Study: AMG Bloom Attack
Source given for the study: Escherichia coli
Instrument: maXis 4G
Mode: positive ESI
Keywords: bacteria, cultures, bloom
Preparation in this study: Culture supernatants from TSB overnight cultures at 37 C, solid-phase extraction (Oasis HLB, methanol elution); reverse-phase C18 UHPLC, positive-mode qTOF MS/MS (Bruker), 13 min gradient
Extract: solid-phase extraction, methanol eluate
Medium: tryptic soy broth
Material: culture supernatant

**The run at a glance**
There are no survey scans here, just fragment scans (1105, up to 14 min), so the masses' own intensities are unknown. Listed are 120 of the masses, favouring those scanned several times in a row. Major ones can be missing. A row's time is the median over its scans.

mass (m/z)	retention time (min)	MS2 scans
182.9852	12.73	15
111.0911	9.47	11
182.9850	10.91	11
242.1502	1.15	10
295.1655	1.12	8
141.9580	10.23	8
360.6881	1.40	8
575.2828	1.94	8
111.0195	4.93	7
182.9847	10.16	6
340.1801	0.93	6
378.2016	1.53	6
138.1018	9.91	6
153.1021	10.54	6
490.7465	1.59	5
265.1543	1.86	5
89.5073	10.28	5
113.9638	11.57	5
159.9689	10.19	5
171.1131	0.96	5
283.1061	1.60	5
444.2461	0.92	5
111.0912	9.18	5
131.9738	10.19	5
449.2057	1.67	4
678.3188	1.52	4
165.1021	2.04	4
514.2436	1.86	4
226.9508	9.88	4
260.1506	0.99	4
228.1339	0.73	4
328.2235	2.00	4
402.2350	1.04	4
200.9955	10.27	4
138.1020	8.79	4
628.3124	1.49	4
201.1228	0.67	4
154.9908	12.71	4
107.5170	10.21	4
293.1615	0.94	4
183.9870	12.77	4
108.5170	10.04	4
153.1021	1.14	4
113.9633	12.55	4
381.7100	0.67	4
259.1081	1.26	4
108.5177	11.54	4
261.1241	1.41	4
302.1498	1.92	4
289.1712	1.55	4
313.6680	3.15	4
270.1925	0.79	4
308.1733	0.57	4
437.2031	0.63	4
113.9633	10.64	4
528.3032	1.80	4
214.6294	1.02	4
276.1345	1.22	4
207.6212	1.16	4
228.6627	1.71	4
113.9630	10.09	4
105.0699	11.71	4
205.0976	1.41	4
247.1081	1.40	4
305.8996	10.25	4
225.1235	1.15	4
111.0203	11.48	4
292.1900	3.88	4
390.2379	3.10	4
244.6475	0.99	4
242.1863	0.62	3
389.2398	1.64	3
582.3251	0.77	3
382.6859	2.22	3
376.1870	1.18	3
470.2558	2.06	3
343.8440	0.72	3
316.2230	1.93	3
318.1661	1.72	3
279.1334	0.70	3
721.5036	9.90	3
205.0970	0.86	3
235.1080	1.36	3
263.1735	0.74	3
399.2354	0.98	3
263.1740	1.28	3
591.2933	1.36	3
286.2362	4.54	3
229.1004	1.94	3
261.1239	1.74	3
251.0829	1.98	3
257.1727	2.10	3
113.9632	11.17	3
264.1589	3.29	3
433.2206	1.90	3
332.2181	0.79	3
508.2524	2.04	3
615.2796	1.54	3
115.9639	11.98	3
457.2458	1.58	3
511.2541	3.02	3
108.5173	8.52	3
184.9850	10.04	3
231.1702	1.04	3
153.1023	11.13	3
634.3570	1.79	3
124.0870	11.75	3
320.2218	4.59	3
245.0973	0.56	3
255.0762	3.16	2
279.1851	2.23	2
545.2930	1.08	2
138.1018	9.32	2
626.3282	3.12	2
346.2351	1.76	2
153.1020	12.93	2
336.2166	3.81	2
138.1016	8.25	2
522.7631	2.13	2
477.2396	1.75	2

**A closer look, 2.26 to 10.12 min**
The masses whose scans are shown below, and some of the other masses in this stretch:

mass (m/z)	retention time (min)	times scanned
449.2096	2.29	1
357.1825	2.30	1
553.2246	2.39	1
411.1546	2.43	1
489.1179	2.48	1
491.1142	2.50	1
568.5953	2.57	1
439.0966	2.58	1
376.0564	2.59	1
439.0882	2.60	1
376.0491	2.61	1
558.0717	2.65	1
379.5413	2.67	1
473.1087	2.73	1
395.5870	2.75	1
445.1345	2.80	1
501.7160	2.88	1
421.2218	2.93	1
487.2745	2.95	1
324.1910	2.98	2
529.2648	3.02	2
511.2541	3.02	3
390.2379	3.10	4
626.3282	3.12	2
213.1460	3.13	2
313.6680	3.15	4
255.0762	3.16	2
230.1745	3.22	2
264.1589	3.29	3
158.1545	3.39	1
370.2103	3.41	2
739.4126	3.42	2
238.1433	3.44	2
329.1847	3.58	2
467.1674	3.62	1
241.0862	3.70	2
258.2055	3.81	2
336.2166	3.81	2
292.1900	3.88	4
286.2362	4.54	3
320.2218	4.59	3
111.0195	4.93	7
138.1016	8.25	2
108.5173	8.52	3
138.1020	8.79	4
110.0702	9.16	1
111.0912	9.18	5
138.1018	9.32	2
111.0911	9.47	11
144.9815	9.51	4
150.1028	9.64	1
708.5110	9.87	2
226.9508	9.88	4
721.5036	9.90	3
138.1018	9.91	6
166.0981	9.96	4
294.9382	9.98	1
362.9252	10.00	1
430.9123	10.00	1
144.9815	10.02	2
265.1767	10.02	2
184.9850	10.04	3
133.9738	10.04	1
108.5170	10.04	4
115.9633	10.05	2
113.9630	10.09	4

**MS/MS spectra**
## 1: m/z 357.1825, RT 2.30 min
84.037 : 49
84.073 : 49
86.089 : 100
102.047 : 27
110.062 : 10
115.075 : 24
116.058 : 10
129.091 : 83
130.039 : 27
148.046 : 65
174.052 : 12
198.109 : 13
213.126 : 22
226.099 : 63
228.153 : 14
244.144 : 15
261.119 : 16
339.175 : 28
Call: No formula scored well. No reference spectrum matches.

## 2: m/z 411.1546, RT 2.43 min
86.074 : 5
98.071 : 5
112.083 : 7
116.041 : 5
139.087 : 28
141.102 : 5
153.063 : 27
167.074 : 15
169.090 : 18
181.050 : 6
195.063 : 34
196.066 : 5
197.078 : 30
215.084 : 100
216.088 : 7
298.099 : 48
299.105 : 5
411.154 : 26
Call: Formula candidates: C14H27N4O8S+, score 0.16. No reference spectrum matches.

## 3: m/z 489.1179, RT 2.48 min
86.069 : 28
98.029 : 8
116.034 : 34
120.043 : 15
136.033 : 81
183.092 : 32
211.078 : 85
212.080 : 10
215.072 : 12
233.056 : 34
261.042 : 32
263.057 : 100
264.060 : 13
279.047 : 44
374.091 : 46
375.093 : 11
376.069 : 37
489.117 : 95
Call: Small ions: 116.034 C4H6NO3+. Formula candidates: C19H25N2O11S+, score 0.16. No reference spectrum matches.

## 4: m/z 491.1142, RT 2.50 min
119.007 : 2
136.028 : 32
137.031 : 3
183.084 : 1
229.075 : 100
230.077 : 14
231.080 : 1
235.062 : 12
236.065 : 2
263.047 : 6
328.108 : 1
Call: Formula candidates: C18H23N2O14+, score 0.10. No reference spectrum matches.

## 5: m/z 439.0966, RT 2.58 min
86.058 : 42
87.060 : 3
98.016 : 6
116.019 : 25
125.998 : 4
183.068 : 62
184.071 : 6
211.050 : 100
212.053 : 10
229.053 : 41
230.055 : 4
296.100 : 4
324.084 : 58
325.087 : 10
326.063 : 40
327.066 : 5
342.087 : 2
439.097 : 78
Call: No formula scored well. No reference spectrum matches.

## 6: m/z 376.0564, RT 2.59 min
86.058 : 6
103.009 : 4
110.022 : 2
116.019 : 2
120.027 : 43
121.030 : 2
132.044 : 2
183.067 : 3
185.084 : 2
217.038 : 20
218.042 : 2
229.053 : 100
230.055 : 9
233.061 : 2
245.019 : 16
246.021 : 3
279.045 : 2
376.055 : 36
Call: No formula scored well. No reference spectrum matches.

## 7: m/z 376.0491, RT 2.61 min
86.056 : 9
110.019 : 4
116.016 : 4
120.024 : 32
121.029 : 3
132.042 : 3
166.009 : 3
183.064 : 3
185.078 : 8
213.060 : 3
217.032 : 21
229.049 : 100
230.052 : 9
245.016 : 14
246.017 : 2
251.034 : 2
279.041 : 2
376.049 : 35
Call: No formula scored well. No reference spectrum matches.

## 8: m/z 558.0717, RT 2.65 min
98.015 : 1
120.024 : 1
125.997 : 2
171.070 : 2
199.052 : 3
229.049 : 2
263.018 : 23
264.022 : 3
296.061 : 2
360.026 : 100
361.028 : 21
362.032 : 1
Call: Formula candidates: C25H20NO12S+, score 0.16. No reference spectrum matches.

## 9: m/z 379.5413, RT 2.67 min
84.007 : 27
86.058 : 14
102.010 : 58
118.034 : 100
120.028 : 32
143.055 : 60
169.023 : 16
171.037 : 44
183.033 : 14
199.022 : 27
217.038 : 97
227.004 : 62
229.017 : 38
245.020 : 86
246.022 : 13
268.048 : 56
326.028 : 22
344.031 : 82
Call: Small ions: 169.023 C6H5N2O4+, 86.058 C4H8NO+, 84.007 C3H2NO2+. No formula scored well. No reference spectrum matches.

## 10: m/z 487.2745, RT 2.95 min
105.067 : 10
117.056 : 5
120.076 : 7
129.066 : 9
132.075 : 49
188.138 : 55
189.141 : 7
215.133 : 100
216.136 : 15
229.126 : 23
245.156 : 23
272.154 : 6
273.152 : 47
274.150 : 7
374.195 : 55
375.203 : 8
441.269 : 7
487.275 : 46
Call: Formula candidates: C26H39N4O3S+, score 0.38. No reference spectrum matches.

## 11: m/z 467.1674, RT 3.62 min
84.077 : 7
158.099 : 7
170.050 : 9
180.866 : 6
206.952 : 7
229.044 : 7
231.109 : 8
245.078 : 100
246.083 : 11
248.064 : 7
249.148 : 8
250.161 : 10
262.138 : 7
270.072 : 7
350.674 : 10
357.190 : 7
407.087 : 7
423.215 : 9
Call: Best ion formula, uncertain: C24H28NaO8+. Estimated probability 0.59.
Peak assignments: 249.148 C15H21O3+

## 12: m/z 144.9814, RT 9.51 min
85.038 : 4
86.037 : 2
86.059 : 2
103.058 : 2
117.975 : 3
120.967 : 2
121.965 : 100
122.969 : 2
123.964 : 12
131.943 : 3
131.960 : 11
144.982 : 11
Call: Likely inorganic or metal-containing ion. Estimated probability 0.80.

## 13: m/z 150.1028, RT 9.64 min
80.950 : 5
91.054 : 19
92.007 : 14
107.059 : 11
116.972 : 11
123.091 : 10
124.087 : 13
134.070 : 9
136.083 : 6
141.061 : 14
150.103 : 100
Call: Ion C8H12N3+, likely [M+H]+ of C8H11N3; structure open. Estimated probability 0.88.
Peak assignments: 91.054 C7H7+ (CH5N3 lost) | 107.059 C6H7N2+ (C2H5N lost) | 123.091 C7H11N2+ (HCN lost) | 124.087 C6H10N3+ (C2H2 lost) | 134.070 C7H8N3+ (CH4 lost) | 150.103 C8H12N3+ precursor
Ranked candidates for C8H11N3 [M+H]+: 2-benzylguanidine, NC(N)=NCc1ccccc1 (49%) | N-[5-[(Z)-prop-1-enyl]-1H-imidazol-4-yl]ethanimine, CC=Cc1[nH]cnc1N=CC (4%) | N-(5,6-dimethylpyrimidin-4-yl)ethanimine, CC=Nc1ncnc(C)c1C (4%) | something else (43%)

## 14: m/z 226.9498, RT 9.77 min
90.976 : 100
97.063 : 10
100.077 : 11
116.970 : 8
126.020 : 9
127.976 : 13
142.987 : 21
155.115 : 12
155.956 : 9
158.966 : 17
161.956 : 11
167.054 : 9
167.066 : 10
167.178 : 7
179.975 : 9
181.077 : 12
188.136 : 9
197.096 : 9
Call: Likely salt cluster ion. A better scan would help confirm this. Estimated probability 0.95.

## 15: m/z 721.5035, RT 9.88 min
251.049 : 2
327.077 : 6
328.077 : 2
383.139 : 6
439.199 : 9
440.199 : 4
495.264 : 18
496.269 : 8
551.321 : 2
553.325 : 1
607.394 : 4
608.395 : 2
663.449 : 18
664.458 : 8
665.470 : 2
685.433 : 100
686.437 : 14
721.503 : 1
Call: Best ion formula, uncertain: C44H70N2O4P+. Another ion of the same compound would help confirm this. Some main peaks are unassigned, so the spectrum may be mixed.

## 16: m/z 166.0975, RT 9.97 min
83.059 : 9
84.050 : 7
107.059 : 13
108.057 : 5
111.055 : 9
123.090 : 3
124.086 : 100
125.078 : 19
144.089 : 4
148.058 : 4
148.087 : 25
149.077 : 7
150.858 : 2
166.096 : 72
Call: Ion C8H12N3O+, likely [M+H]+ of C8H11N3O; structure open. Estimated probability 0.82.
Peak assignments: 83.059 C4H7N2+ (C4H5NO lost) | 107.059 C6H7N2+ (C2H5NO lost) | 111.055 C5H7N2O+ (C3H5N lost) | 124.086 C6H10N3+ (C2H2O lost) | 148.087 C8H10N3+ (H2O lost) | 166.096 C8H12N3O+ precursor
Ranked candidates for C8H11N3O [M+H]+: N-(2,4-diaminophenyl)acetamide, CC(=O)Nc1ccc(N)cc1N (6%) | CC(=O)Nc1ccc(C)c(N)n1 (in silico) (5%) | CC(=O)Nc1nc(N)ccc1C (in silico) (4%) | CC(=O)Nc1cc(C)cc(N)n1 (in silico) (4%) | something else (81%)

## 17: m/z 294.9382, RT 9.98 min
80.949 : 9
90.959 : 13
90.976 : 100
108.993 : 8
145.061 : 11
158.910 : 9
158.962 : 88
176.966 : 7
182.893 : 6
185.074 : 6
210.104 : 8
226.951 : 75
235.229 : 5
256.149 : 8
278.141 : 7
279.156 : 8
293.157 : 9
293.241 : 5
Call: Likely salt cluster ion. Estimated probability 0.97.

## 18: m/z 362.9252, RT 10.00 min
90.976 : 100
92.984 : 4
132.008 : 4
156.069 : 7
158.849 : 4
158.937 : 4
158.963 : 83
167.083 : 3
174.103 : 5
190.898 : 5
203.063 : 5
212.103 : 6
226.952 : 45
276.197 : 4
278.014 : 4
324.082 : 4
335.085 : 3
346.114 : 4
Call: Likely salt cluster ion. Estimated probability 0.80.

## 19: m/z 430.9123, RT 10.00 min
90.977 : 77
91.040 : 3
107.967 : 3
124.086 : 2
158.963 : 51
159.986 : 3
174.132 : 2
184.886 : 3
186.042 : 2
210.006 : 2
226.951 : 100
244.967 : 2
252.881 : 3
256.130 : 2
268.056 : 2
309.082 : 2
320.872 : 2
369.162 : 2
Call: Likely salt cluster ion. Estimated probability 0.80.

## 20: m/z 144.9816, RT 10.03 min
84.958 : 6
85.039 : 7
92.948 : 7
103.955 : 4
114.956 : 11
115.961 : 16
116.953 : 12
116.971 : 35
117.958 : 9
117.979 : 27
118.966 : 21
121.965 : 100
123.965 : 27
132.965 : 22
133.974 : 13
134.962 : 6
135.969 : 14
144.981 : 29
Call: Best ion formula, uncertain: C5H2N2NaS+. A better scan would help confirm this. Some main peaks are unassigned, so the spectrum may be mixed.

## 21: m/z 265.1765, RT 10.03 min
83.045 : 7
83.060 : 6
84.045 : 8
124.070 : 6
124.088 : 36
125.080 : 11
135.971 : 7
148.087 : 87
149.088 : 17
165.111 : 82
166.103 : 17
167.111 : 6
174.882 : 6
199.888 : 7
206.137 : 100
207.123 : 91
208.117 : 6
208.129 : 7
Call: Formula candidates: C11H25N2O5+, score 0.19. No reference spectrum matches.

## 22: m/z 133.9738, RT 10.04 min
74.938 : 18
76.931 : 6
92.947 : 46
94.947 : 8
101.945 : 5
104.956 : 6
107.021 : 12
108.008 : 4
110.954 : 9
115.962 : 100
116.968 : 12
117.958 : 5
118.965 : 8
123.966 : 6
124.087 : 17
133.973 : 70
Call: Likely inorganic or metal-containing ion. Estimated probability 0.80.

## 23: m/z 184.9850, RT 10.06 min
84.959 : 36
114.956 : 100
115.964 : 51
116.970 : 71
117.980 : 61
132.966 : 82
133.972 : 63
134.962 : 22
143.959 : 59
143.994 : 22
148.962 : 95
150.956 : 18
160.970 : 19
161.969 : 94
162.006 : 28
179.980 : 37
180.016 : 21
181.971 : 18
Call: Likely inorganic or metal-containing ion. Estimated probability 0.80.

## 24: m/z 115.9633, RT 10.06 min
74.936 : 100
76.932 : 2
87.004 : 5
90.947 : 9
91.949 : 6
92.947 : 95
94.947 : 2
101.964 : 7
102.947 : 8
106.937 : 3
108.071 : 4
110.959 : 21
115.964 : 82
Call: Likely inorganic or metal-containing ion. Estimated probability 0.80.

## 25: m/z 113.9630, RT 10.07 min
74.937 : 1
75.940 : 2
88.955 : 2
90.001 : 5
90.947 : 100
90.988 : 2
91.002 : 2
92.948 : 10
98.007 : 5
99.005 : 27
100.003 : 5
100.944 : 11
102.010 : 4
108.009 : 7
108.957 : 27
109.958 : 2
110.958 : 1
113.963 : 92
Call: Likely inorganic or metal-containing ion. Estimated probability 0.80.

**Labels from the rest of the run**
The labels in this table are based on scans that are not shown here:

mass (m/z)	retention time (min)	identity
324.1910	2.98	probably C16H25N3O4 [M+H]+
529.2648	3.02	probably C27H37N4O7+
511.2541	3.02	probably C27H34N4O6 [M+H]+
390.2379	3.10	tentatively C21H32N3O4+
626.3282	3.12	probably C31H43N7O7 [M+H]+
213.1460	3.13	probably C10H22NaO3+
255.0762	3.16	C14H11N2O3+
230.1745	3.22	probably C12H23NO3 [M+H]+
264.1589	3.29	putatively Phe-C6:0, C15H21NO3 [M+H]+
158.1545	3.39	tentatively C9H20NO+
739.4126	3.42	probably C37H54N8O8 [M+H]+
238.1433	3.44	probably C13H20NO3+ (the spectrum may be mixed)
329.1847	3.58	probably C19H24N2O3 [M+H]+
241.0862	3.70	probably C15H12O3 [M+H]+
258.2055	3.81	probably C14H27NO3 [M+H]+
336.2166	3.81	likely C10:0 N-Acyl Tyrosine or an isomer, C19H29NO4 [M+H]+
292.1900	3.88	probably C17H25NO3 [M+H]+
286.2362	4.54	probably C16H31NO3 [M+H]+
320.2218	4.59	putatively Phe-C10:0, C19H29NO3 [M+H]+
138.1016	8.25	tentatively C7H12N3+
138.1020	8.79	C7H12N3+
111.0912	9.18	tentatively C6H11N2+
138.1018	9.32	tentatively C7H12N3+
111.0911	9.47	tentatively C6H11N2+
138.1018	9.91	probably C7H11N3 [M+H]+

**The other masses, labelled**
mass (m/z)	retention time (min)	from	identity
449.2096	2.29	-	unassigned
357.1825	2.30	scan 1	unassigned
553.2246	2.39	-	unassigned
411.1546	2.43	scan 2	unassigned
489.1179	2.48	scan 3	unassigned
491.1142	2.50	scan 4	unassigned
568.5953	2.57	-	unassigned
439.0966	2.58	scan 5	unassigned
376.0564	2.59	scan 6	unassigned
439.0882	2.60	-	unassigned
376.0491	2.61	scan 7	unassigned
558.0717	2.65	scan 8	unassigned
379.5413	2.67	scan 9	unassigned
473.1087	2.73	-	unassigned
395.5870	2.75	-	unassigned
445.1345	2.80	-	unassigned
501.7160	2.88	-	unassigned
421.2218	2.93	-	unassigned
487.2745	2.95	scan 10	unassigned
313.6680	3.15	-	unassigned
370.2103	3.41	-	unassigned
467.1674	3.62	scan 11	tentatively C24H28NaO8+
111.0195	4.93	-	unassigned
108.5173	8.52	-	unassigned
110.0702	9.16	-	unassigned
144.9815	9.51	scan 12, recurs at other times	probably an inorganic or metal-containing ion (perhaps background, or a peak's tail)
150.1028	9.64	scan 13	probably C8H11N3 [M+H]+
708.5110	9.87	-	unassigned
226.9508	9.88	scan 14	probably a salt cluster ion
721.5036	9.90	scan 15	tentatively C44H70N2O4P+ (the spectrum may be mixed)
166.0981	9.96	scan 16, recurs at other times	probably C8H11N3O [M+H]+ (perhaps background, or a peak's tail)
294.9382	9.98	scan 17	probably a salt cluster ion
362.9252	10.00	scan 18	probably a salt cluster ion
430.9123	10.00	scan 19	probably a salt cluster ion
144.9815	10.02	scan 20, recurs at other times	tentatively C5H2N2NaS+ (the spectrum may be mixed) (perhaps background, or a peak's tail)
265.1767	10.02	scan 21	unassigned
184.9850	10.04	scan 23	probably an inorganic or metal-containing ion
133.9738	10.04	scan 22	probably an inorganic or metal-containing ion
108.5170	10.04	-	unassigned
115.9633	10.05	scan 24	probably an inorganic or metal-containing ion
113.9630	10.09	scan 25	probably an inorganic or metal-containing ion